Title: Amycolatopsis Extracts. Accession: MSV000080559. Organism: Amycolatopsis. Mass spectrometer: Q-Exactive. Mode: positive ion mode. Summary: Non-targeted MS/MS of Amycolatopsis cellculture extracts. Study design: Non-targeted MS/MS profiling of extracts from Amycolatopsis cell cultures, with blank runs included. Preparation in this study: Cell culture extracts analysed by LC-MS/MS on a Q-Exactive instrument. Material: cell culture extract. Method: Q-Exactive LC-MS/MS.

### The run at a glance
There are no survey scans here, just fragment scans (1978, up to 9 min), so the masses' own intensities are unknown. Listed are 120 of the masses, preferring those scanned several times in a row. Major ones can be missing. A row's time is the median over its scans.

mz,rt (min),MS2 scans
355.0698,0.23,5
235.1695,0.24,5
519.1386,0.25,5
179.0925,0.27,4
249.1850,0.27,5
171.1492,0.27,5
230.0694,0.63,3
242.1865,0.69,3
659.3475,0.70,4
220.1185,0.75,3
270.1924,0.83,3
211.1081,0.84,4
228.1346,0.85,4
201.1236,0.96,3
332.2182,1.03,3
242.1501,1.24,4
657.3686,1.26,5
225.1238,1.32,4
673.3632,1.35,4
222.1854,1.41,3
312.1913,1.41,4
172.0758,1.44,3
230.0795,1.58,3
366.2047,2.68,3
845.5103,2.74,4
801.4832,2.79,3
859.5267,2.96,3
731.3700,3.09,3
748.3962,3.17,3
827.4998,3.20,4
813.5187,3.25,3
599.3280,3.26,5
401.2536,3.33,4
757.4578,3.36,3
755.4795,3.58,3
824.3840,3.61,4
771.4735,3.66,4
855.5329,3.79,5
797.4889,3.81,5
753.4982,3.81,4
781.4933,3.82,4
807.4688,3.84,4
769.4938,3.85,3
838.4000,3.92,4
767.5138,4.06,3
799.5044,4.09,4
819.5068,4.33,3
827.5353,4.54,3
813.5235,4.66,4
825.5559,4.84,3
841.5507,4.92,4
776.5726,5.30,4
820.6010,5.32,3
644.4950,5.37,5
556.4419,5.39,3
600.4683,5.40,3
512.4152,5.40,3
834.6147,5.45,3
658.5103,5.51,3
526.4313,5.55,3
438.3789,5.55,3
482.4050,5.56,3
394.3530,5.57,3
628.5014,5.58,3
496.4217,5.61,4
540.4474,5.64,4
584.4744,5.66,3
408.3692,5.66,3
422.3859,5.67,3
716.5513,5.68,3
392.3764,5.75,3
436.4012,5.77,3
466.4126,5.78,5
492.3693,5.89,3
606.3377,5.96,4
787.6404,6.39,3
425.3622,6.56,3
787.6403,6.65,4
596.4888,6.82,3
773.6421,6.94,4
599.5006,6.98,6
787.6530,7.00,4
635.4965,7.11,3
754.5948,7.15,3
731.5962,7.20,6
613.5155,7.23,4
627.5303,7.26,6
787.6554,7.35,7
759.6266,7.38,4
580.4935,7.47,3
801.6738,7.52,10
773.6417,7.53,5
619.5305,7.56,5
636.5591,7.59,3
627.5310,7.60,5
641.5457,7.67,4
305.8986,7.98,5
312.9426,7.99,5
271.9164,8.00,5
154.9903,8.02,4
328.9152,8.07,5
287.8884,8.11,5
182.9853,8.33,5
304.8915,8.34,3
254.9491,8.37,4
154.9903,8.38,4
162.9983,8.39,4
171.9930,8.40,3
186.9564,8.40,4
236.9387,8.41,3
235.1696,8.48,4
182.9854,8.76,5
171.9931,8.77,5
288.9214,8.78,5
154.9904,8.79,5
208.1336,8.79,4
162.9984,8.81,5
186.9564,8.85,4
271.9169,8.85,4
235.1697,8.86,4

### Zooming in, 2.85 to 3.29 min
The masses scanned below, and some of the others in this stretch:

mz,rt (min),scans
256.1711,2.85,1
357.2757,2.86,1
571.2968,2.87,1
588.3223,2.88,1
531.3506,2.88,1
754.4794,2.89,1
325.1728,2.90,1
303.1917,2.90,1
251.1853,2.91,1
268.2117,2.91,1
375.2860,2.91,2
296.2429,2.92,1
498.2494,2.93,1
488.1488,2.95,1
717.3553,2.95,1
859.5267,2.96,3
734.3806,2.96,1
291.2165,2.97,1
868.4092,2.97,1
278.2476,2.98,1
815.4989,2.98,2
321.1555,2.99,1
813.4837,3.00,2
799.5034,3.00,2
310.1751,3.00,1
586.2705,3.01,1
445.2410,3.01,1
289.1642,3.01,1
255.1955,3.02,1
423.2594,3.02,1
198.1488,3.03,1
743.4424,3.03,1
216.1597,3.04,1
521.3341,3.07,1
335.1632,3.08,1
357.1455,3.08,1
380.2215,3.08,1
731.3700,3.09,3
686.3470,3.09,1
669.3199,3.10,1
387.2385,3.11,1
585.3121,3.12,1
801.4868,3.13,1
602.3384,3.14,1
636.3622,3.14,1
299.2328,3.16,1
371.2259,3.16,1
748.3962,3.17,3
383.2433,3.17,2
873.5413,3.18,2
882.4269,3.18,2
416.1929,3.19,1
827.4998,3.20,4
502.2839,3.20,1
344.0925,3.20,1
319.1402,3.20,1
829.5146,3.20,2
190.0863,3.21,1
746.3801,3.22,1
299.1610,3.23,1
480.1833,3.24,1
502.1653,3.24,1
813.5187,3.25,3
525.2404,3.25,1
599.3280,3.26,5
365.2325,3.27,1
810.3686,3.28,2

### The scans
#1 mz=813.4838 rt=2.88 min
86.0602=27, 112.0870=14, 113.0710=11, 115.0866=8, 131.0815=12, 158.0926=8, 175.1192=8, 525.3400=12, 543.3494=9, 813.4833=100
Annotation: By mass alone: 131.0815 C5H11N2O2+, 115.0866 C5H11N2O+, 113.0710 C5H9N2O+, 86.0602 C4H8NO+.

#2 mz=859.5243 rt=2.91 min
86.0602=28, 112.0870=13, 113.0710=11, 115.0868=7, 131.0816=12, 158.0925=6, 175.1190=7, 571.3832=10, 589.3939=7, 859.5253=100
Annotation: By mass alone: 158.0925 C6H12N3O2+, 131.0816 C5H11N2O2+, 115.0868 C5H11N2O+, 113.0710 C5H9N2O+, 86.0602 C4H8NO+.

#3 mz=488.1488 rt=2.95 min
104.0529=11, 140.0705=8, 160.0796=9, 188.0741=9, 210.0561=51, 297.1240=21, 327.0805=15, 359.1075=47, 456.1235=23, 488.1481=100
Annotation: Mass differences fit CH4O to 456.1235, C5H7NO3 to 359.1075. Tentative formulas, best first: C23H26N3O7S+ 0.14.

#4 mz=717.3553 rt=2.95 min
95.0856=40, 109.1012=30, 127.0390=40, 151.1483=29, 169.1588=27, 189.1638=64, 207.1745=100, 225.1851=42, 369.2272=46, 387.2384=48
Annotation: Tentative formulas, best first: C31H57O18+ 0.83. The first would be C31H56O18 as [M+H]+. If C31H57O18+: fragment formulas: 387.2384 C20H35O7+, 369.2272 C20H33O6+, 225.1851 C14H25O2+, 207.1745 C14H23O+, 189.1638 C14H21+, 169.1588 C11H21O+, 151.1483 C11H19+, 127.0390 C6H7O3+, 109.1012 C8H13+, 95.0856 C7H11+.

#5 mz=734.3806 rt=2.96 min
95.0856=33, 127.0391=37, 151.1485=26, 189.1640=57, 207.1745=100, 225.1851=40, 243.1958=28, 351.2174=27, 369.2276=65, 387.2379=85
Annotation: Tentative formulas, best first: C31H60NO18+ 0.60. The first would be C31H56O18 as [M+NH4]+. If C31H60NO18+: assigned product ions: 387.2379 C20H35O7+, 369.2276 C20H33O6+, 351.2174 C20H31O5+, 243.1958 C14H27O3+, 225.1851 C14H25O2+, 207.1745 C14H23O+, 189.1640 C14H21+, 151.1485 C11H19+, 127.0391 C6H7O3+, 95.0856 C7H11+.

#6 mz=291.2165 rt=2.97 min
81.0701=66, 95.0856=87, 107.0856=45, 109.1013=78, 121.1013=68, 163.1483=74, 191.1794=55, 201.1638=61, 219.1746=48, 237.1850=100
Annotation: Mass differences fit 3 H2O to 237.1850. By mass alone: 81.0701 C6H9+.

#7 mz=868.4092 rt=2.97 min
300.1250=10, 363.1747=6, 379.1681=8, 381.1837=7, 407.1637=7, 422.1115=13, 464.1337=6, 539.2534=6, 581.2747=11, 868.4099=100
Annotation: Not annotated.

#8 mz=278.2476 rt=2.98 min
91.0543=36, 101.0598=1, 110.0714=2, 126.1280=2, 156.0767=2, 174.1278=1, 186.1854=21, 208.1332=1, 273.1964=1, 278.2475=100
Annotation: Likely formula C18H32NO ([M]+, ion C18H32NO+). (p = 0.84). Likely class: Benzene and substituted derivatives.
Chance of each structure for C18H32NO [M]+: C[N+](C)(CCCCCCCCCO)Cc1ccccc1 (in silico) 16%; other 84%
Peak assignments: 278.2475 precursor; 186.1854 C11H24NO+ (C7H8 lost); 126.1280 C8H16N+ (C10H16O lost); 91.0543 C7H7+ (C11H25NO lost)

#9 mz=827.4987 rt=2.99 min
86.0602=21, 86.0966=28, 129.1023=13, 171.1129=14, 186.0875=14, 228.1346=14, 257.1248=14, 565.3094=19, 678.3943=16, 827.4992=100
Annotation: Likely formula C37H66N10O11 ([M+H]+, ion C37H67N10O11+). (p = 0.94).
Peak assignments: 827.4992 precursor; 228.1346 C10H18N3O3+; 186.0875 C7H12N3O3+; 171.1129 C8H15N2O2+; 129.1023 C6H13N2O+; 86.0966 C5H12N+; 86.0602 C4H8NO+

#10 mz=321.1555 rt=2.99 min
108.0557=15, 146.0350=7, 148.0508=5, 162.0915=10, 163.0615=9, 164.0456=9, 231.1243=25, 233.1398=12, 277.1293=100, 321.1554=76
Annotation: Tentative formulas, best first: C15H21N4O4+ 0.45.

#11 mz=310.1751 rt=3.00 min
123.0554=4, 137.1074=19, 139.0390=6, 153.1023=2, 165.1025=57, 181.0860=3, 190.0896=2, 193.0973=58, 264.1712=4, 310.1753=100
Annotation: Likely formula C15H23N3O4 ([M+H]+, ion C15H24N3O4+). (p = 0.84). Likely class: Carboxylic acids and derivatives.
Peak assignments: 310.1753 precursor; 264.1712 C14H22N3O2+ (CH2O2 lost); 193.0973 C10H13N2O2+ (C5H11NO2 lost); 181.0860 C10H13O3+ (C5H11N3O lost); 165.1025 C9H13N2O+ (C6H11NO3 lost); 153.1023 C8H13N2O+ (C7H11NO3 lost); 139.0390 C7H7O3+ (C8H17N3O lost); 137.1074 C8H13N2+ (C7H11NO4 lost); 123.0554 C6H7N2O+ (C9H17NO3 lost)

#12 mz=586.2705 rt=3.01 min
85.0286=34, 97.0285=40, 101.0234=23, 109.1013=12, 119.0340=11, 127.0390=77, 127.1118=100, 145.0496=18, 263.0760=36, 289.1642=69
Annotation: Tentative composition C24H44NO15+. (p = 0.84).
Chance of each structure for C24H40O15 [M+NH4]+: CCCCCCCC(=O)OCC1OC(OC2OC(COC(=O)CCC(=O)O)C(O)C(O)C2O)C(O)C(O)C1O 14%; other 86%
Peak assignments: 289.1642 C14H25O6+; 263.0760 C10H15O8+; 145.0496 C6H9O4+; 127.1118 C8H15O+; 127.0390 C6H7O3+; 119.0340 C4H7O4+; 109.1013 C8H13+; 101.0234 C4H5O3+; 97.0285 C5H5O2+; 85.0286 C4H5O2+

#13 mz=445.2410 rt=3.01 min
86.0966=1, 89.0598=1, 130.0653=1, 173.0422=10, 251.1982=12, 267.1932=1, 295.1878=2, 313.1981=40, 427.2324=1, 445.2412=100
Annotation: Likely formula C20H38O9 ([M+Na]+, ion C20H38NaO9+). (p = 0.92).
Peak assignments: 445.2412 precursor; 313.1981 C15H30NaO5+ (C5H8O4 lost); 295.1878 C15H28NaO4+ (C5H10O5 lost); 251.1982 C14H28NaO2+ (C6H10O7 lost); 173.0422 C5H10NaO5+

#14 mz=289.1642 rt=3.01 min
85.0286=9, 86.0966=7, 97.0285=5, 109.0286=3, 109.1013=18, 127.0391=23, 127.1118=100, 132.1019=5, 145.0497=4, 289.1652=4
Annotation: Tentative composition C14H25O6+. (p = 0.83).
Peak assignments: 289.1652 precursor; 145.0497 C6H9O4+ (C8H16O2 lost); 127.1118 C8H15O+ (C6H10O5 lost); 127.0391 C6H7O3+ (C8H18O3 lost); 109.1013 C8H13+ (C6H12O6 lost); 97.0285 C5H5O2+ (C9H20O4 lost); 85.0286 C4H5O2+

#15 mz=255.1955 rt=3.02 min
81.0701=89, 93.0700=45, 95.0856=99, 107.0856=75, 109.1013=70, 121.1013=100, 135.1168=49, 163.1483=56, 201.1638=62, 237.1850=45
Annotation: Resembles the [M+H-H2O]+ spectrum of Brassylic acid (O=C(O)CCCCCCCCCCCC(=O)O, m/z 227.1642); the precursor differs by +C2H4. That gives C15H27O3+. Suggests C2H4 more (chain two carbons longer, or two methyls). The link is tentative.
Peak assignments: 237.1850 C15H25O2+ (H2O lost); 201.1638 C15H21+ (3 H2O lost); 163.1483 C12H19+ (C3H8O3 lost); 135.1168 C10H15+ (C5H12O3 lost); 121.1013 C9H13+ (C6H14O3 lost); 109.1013 C8H13+ (C7H14O3 lost); 107.0856 C8H11+ (C7H16O3 lost); 95.0856 C7H11+ (C8H16O3 lost); 93.0700 C7H9+ (C8H18O3 lost); 81.0701 C6H9+ (C9H18O3 lost)

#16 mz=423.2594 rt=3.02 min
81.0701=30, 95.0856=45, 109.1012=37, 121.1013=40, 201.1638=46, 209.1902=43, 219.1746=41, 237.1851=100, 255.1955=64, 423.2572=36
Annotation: Elutes with scan 13, and together they fit one molecule, C20H38O9, as [M+Na]+ there and [M+H]+ here. So this ion is probably C20H39O9+.
Peak assignments: 423.2572 precursor; 255.1955 C15H27O3+ (C5H12O6 lost); 219.1746 C15H23O+; 209.1902 C14H25O+; 201.1638 C15H21+; 121.1013 C9H13+; 109.1012 C8H13+; 95.0856 C7H11+; 81.0701 C6H9+

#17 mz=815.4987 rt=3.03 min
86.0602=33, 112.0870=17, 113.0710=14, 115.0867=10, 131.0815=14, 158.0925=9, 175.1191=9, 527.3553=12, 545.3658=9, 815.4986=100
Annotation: By mass alone: 131.0815 C5H11N2O2+, 115.0867 C5H11N2O+, 113.0710 C5H9N2O+, 112.0870 C5H10N3+, 86.0602 C4H8NO+.

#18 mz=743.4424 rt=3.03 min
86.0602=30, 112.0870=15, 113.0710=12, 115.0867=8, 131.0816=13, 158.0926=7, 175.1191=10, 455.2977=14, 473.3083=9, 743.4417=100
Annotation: By mass alone: 131.0816 C5H11N2O2+, 115.0867 C5H11N2O+, 113.0710 C5H9N2O+, 112.0870 C5H10N3+, 86.0602 C4H8NO+. Tentative formulas, best first: C36H63N4O12+ 0.16.

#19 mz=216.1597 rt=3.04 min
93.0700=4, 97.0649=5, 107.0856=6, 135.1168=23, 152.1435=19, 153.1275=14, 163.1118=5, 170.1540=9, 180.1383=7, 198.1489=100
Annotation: Likely formula C11H21NO3 ([M+H]+, ion C11H22NO3+). (p = 1.00).
Chance of each structure for C11H21NO3 [M+H]+: 11-amino-11-oxoundecanoic acid, NC(=O)CCCCCCCCCC(=O)O (in silico) 19%; 11-amino-2-oxoundecanoic acid, NCCCCCCCCCC(=O)C(=O)O 3%; other 78%
Peak assignments: 198.1489 C11H20NO2+ (H2O lost); 180.1383 C11H18NO+ (2 H2O lost); 170.1540 C10H20NO+ (CH2O2 lost); 163.1118 C11H15O+ (2 H2O + NH3 lost); 153.1275 C10H17O+ (CH5NO2 lost); 152.1435 C10H18N+ (CH2O2 + H2O lost); 135.1168 C10H15+; 107.0856 C8H11+; 97.0649 C6H9O+ (C5H13NO2 lost); 93.0700 C7H9+

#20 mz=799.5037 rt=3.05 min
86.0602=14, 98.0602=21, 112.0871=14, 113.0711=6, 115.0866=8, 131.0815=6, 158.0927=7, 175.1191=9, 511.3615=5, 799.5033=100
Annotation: Likely formula C36H66N10O10 ([M+H]+, ion C36H67N10O10+). (p = 0.83).
Chance of each structure for C36H66N10O10 [M+H]+: CCCCCCCCCCCCC(=O)NC(CCCN(O)C=O)C(=O)NC(CCCNC(=N)N)C(=O)N(O)CCCC1NC(=O)C(CCCN(O)C=O)NC1=O (in silico) 7%; CC(C)CCCCCCCCCC(=O)NC(CCCN(O)C=O)C(=O)NC(CCCNC(=N)N)C(=O)N(O)CCCC1NC(=O)C(CCCN(O)C=O)NC1=O (in silico) 5%; CCC(C)CCCCCCCCC(=O)NC(CCCN(O)C=O)C(=O)NC(CCCNC(=N)N)C(=O)N(O)CCCC1NC(=O)C(CCCN(O)C=O)NC1=O (in silico) 3%; other 85%
Peak assignments: 799.5033 precursor; 175.1191 C6H15N4O2+; 158.0927 C6H12N3O2+; 131.0815 C5H11N2O2+; 115.0866 C5H11N2O+; 113.0711 C5H9N2O+; 112.0871 C5H10N3+; 98.0602 C5H8NO+; 86.0602 C4H8NO+

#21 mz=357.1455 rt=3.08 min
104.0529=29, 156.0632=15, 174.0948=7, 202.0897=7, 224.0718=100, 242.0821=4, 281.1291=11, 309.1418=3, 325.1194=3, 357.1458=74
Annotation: Tentative formulas, best first: C14H26N2NaO5S+ 0.11.

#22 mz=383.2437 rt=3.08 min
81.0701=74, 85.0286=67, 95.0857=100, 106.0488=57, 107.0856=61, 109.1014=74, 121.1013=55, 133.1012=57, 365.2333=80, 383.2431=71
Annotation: Tentative composition C21H35O6+. (p = 0.58).
Peak assignments: 383.2431 precursor; 365.2333 C21H33O5+ (H2O lost); 133.1012 C10H13+; 121.1013 C9H13+; 109.1014 C8H13+; 107.0856 C8H11+; 95.0857 C7H11+; 85.0286 C4H5O2+; 81.0701 C6H9+

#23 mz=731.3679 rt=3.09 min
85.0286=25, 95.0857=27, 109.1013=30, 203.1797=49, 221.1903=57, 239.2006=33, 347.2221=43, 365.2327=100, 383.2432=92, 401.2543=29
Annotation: By mass alone: 109.1013 C8H13+, 95.0857 C7H11+, 85.0286 C4H5O2+. Tentative formulas, best first: C32H59O18+ 0.35; C39H55O13+ 0.14.

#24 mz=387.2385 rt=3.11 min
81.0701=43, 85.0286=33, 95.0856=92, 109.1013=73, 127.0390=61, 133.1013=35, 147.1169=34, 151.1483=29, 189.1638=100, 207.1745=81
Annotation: Tentative composition C20H35O7+. (p = 0.84).
Peak assignments: 207.1745 C14H23O+ (C6H12O6 lost); 189.1638 C14H21+ (C6H14O7 lost); 151.1483 C11H19+; 147.1169 C11H15+; 133.1013 C10H13+; 127.0390 C6H7O3+; 109.1013 C8H13+; 95.0856 C7H11+; 85.0286 C4H5O2+; 81.0701 C6H9+

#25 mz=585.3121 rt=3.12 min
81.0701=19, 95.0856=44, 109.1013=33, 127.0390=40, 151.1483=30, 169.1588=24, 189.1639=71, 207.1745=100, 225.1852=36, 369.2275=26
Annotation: By mass alone: 151.1483 C11H19+, 109.1013 C8H13+, 95.0856 C7H11+, 81.0701 C6H9+. Tentative formulas, best first: C30H51O7P2+ 0.28.

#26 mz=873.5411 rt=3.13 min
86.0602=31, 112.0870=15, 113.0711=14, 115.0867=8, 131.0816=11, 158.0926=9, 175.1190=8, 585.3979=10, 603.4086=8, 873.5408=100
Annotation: By mass alone: 131.0816 C5H11N2O2+, 115.0867 C5H11N2O+, 113.0711 C5H9N2O+, 86.0602 C4H8NO+.

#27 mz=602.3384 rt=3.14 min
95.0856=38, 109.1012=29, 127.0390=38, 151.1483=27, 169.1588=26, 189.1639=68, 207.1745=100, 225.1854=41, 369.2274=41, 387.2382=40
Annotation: By mass alone: 151.1483 C11H19+, 109.1012 C8H13+, 95.0856 C7H11+. Tentative formulas, best first: C30H52NO9S+ 0.10.

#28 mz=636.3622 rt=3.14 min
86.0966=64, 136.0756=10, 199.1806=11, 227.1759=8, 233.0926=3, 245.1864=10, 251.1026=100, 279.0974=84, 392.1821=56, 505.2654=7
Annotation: [M+H]+ of C31H49N5O9; a weak lead is CCC(C)C(NC(=O)C(Cc1ccc(O)cc1)NC(=O)C(N)CC(=O)O)C(=O)NC(C(=O)NC(CC(C)C)C(=O)O)C(C)CC or something close to it. (p = 0.51).
Chance of each structure for C31H49N5O9 [M+H]+: CCC(C)C(NC(=O)C(Cc1ccc(O)cc1)NC(=O)C(N)CC(=O)O)C(=O)NC(C(=O)NC(CC(C)C)C(=O)O)C(C)CC 22%; CCC(C)C(NC(=O)C(NC(=O)C(NC(=O)C(CC(=O)O)NC(=O)C(N)Cc1ccc(O)cc1)C(C)CC)C(C)CC)C(=O)O (in silico) 10%; CCC(C)C(N)C(=O)NC(CC(C)C)C(=O)NC(CC(=O)O)C(=O)NC(Cc1ccc(O)cc1)C(=O)NC(C(=O)O)C(C)CC (in silico) 3%; other 65%
Peak assignments: 505.2654 C25H37N4O7+ (C6H13NO2 lost); 392.1821 C19H26N3O6+; 279.0974 C13H15N2O5+; 251.1026 C12H15N2O4+; 245.1864 C12H25N2O3+; 227.1759 C12H23N2O2+; 199.1806 C11H23N2O+; 136.0756 C8H10NO+; 86.0966 C5H12N+

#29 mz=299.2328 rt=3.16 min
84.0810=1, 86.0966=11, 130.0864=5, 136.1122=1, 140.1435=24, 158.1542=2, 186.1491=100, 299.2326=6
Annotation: Formula C16H30N2O3 ([M+H]+), rings plus double bonds: 3. No structure assigned.
Peak assignments: 299.2326 precursor; 186.1491 C10H20NO2+ (C6H11NO lost); 140.1435 C9H18N+ (C7H13NO3 lost); 130.0864 C6H12NO2+ (C10H19NO lost); 86.0966 C5H12N+

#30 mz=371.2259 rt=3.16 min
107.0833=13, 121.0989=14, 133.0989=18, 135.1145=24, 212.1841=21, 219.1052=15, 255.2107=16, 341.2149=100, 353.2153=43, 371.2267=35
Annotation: Mass differences fit H2O to 353.2153, CH2O to 341.2149. Tentative formulas, best first: C20H35O4S+ 0.21.

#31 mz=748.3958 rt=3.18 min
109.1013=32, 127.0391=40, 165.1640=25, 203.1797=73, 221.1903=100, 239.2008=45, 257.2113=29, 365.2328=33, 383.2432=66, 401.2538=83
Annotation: Tentative formulas, best first: C32H62NO18+ 0.51. The first would be C32H58O18 as [M+NH4]+. If C32H62NO18+: assigned ions: 401.2538 C21H37O7+, 383.2432 C21H35O6+, 365.2328 C21H33O5+, 257.2113 C15H29O3+, 239.2008 C15H27O2+, 221.1903 C15H25O+, 203.1797 C15H23+, 165.1640 C12H21+, 127.0391 C6H7O3+, 109.1013 C8H13+.

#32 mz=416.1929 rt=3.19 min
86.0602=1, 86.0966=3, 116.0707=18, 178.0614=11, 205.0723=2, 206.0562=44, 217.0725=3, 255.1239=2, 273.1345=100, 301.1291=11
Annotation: Likely formula C20H25N5O5 ([M+H]+, ion C20H26N5O5+). (p = 0.97). Likely class: Carboxylic acids and derivatives.
Peak assignments: 301.1291 C15H17N4O3+ (C5H9NO2 lost); 273.1345 C14H17N4O2+ (C6H9NO3 lost); 206.0562 C9H8N3O3+; 178.0614 C8H8N3O2+; 116.0707 C5H10NO2+

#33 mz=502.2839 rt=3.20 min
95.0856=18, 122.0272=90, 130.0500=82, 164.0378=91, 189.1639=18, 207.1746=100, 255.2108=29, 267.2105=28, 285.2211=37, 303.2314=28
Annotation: Likely formula C25H43NO7S ([M+H]+, ion C25H44NO7S+). (p = 0.95).
Peak assignments: 303.2314 C20H31O2+ (C5H13NO5S lost); 285.2211 C20H29O+; 267.2105 C20H27+; 255.2108 C19H27+; 207.1746 C14H23O+; 189.1639 C14H21+; 164.0378 C5H10NO3S+; 130.0500 C5H8NO3+; 122.0272 C3H8NO2S+; 95.0856 C7H11+

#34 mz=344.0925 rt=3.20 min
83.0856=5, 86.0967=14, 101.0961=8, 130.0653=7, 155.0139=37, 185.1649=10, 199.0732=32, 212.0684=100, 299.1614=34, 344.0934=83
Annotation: By mass alone: 130.0653 C9H8N+, 86.0967 C5H12N+, 83.0856 C6H11+.

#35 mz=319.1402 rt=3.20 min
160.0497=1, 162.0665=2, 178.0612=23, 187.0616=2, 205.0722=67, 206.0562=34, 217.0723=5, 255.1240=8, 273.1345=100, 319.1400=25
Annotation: Likely formula C15H18N4O4 ([M+H]+, ion C15H19N4O4+). (p = 0.99). Likely class: Carboxylic acids and derivatives.
Chance of each structure for C15H18N4O4 [M+H]+: CCC(C)C(NC(=O)c1ccc2nc(C)[nH]c(=O)c2n1)C(=O)O (in silico) 15%; other 85%
Peak assignments: 319.1400 precursor; 273.1345 C14H17N4O2+ (CH2O2 lost); 255.1240 C14H15N4O+ (CH2O2 + H2O lost); 217.0723 C10H9N4O2+ (C5H10O2 lost); 206.0562 C9H8N3O3+ (C6H11NO lost); 205.0722 C9H9N4O2+ (C6H10O2 lost); 178.0612 C8H8N3O2+ (C7H11NO2 lost)

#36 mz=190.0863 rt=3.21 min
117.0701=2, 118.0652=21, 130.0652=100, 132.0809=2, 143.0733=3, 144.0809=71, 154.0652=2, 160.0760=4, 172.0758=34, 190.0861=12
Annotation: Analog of Indolelactic acid (O=C(O)C(O)Cc1c[nH]c2ccccc12); mass difference -15.9949, -O. Formula C11H11NO2, [M+H]+. The link is tentative.
Peak assignments: 190.0861 precursor; 172.0758 C11H10NO+ (H2O lost); 160.0760 C10H10NO+ (CH2O lost); 154.0652 C11H8N+ (2 H2O lost); 144.0809 C10H10N+ (CH2O2 lost); 132.0809 C9H10N+ (C2H2O2 lost); 130.0652 C9H8N+ (C2H4O2 lost); 118.0652 C8H8N+ (C3H4O2 lost); 117.0701 C9H9+ (C2H3NO2 lost)

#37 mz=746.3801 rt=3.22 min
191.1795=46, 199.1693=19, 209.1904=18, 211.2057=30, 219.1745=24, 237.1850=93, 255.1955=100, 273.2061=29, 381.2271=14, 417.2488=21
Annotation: Tentative composition C32H60NO18+. (p = 0.62).
Peak assignments: 417.2488 C21H37O8+; 381.2271 C21H33O6+; 273.2061 C15H29O4+; 255.1955 C15H27O3+; 237.1850 C15H25O2+; 219.1745 C15H23O+; 211.2057 C14H27O+; 209.1904 C14H25O+; 199.1693 C12H23O2+; 191.1795 C14H23+

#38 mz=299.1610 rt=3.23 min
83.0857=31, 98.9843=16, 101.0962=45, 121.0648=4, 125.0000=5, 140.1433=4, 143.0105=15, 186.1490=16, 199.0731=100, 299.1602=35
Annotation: Tentative: Bis(2-butoxyethyl) hydrogen phosphate (C12H27O6P, [M+H]+), CCCCOCCOP(=O)(O)OCCOCCCC, or a close isomer.
Peak assignments: 299.1602 precursor; 199.0731 C6H16O5P+ (C6H12O lost); 143.0105 C2H8O5P+ (C10H20O lost); 101.0962 C6H13O+ (C6H15O5P lost); 98.9843 H4O4P+; 83.0857 C6H11+

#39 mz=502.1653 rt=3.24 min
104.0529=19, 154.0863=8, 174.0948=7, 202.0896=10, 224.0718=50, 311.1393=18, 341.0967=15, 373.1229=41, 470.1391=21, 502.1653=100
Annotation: Mass differences fit CH4O to 470.1391, C5H7NO3 to 373.1229.

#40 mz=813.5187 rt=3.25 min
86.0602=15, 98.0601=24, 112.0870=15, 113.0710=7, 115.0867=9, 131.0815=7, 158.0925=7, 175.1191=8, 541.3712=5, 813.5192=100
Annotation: Tentative composition C37H69N10O10+. (p = 0.51).
Peak assignments: 813.5192 precursor; 175.1191 C6H15N4O2+; 158.0925 C6H12N3O2+; 131.0815 C5H11N2O2+; 115.0867 C5H11N2O+; 113.0710 C5H9N2O+; 112.0870 C5H10N3+; 98.0601 C5H8NO+; 86.0602 C4H8NO+

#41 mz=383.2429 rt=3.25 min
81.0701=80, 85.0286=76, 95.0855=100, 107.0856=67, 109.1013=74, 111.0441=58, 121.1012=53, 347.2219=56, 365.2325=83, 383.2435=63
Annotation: Composition C21H35O6+; not identified further. Another ion of the same compound would help confirm this. (p = 0.95).
Peak assignments: 383.2435 precursor; 365.2325 C21H33O5+ (H2O lost); 347.2219 C21H31O4+ (2 H2O lost); 121.1012 C9H13+; 111.0441 C6H7O2+; 109.1013 C8H13+; 107.0856 C8H11+; 95.0855 C7H11+; 85.0286 C4H5O2+; 81.0701 C6H9+

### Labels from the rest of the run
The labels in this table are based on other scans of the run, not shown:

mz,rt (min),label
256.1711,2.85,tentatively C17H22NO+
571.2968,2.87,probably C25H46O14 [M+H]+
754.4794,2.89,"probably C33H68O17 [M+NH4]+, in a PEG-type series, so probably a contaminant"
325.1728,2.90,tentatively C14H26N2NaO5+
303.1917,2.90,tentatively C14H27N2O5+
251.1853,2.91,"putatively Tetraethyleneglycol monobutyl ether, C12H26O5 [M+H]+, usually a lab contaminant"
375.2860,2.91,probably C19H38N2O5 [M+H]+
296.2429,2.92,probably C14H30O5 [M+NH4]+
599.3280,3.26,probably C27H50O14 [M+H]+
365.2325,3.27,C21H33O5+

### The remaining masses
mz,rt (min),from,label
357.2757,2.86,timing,probably [M+H-H2O]+ of the molecule that gives 375.2860 (C19H38N2O5)
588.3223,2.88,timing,probably [M+NH4]+ of the molecule that gives 571.2968 (C25H46O14)
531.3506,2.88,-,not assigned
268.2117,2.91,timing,"probably [M+NH4]+ of the molecule that gives 251.1853 (putatively Tetraethyleneglycol monobutyl ether), usually a lab contaminant"
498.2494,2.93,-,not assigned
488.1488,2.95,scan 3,not assigned
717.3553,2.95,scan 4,not assigned
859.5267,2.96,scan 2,not assigned
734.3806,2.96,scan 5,not assigned
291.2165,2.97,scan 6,not assigned
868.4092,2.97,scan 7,not assigned
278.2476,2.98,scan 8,probably C18H32NO [M]+
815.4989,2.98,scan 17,not assigned
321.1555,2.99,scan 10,not assigned
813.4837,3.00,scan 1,not assigned
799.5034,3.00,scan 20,probably C36H66N10O10 [M+H]+
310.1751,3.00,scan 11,probably C15H23N3O4 [M+H]+
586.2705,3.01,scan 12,tentatively C24H44NO15+
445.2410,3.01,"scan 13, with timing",probably [M+Na]+ of the molecule that gives 423.2594 (C20H38O9)
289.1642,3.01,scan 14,tentatively C14H25O6+
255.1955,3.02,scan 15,C15H27O3+
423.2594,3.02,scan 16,probably C20H38O9 [M+H]+
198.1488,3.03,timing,probably [M+H-H2O]+ of the molecule that gives 216.1597 (C11H21NO3)
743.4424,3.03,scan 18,not assigned
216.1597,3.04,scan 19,probably C11H21NO3 [M+H]+
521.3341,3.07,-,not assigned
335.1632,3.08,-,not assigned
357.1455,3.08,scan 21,not assigned
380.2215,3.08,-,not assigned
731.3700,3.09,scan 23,not assigned
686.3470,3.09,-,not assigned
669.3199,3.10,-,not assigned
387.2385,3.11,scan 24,tentatively C20H35O7+
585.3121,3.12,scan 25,not assigned
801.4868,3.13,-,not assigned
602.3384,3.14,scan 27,not assigned
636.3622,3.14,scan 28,"tentatively CCC(C)C(NC(=O)C(Cc1ccc(O)cc1)NC(=O)C(N)CC(=O)O)C(=O)NC(C(=O)NC(CC(C)C)C(=O)O)C(C)CC or an isomer, C31H49N5O9 [M+H]+"
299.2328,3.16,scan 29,probably C16H30N2O3 [M+H]+
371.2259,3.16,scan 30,not assigned
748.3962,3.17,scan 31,not assigned
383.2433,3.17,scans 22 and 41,tentatively C21H35O6+
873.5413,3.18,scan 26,not assigned
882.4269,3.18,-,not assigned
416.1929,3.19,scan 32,probably C20H25N5O5 [M+H]+
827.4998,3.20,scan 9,probably C37H66N10O11 [M+H]+
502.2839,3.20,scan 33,probably C25H43NO7S [M+H]+
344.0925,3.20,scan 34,not assigned
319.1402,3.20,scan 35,probably C15H18N4O4 [M+H]+
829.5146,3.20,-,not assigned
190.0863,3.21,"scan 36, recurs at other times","probably C11H11NO2 [M+H]+ (perhaps background, or a peak's tail)"
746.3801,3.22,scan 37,tentatively C32H60NO18+
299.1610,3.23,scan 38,"tentatively Bis(2-butoxyethyl) hydrogen phosphate or an isomer, C12H27O6P [M+H]+, usually a lab contaminant"
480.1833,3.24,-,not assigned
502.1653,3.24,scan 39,not assigned
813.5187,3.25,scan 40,tentatively C37H69N10O10+
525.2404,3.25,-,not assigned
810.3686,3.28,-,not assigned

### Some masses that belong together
- At 2.87 min, 2 masses probably come from one molecule, C25H46O14: 571.2968 [M+H]+ and 588.3223 [M+NH4]+.
- At 2.91 min, 2 masses probably come from one molecule, putatively Tetraethyleneglycol monobutyl ether (C12H26O5), usually a lab contaminant: 251.1853 [M+H]+ and 268.2117 [M+NH4]+.
- At 2.91 min, 2 masses probably come from one molecule, C19H38N2O5: 375.2860 [M+H]+ and 357.2757 [M+H-H2O]+.
- At 3.02 min, 2 masses probably come from one molecule, C20H38O9: 423.2594 [M+H]+ and 445.2410 [M+Na]+.
- At 3.04 min, 2 masses probably come from one molecule, C11H21NO3: 216.1597 [M+H]+ and 198.1488 [M+H-H2O]+.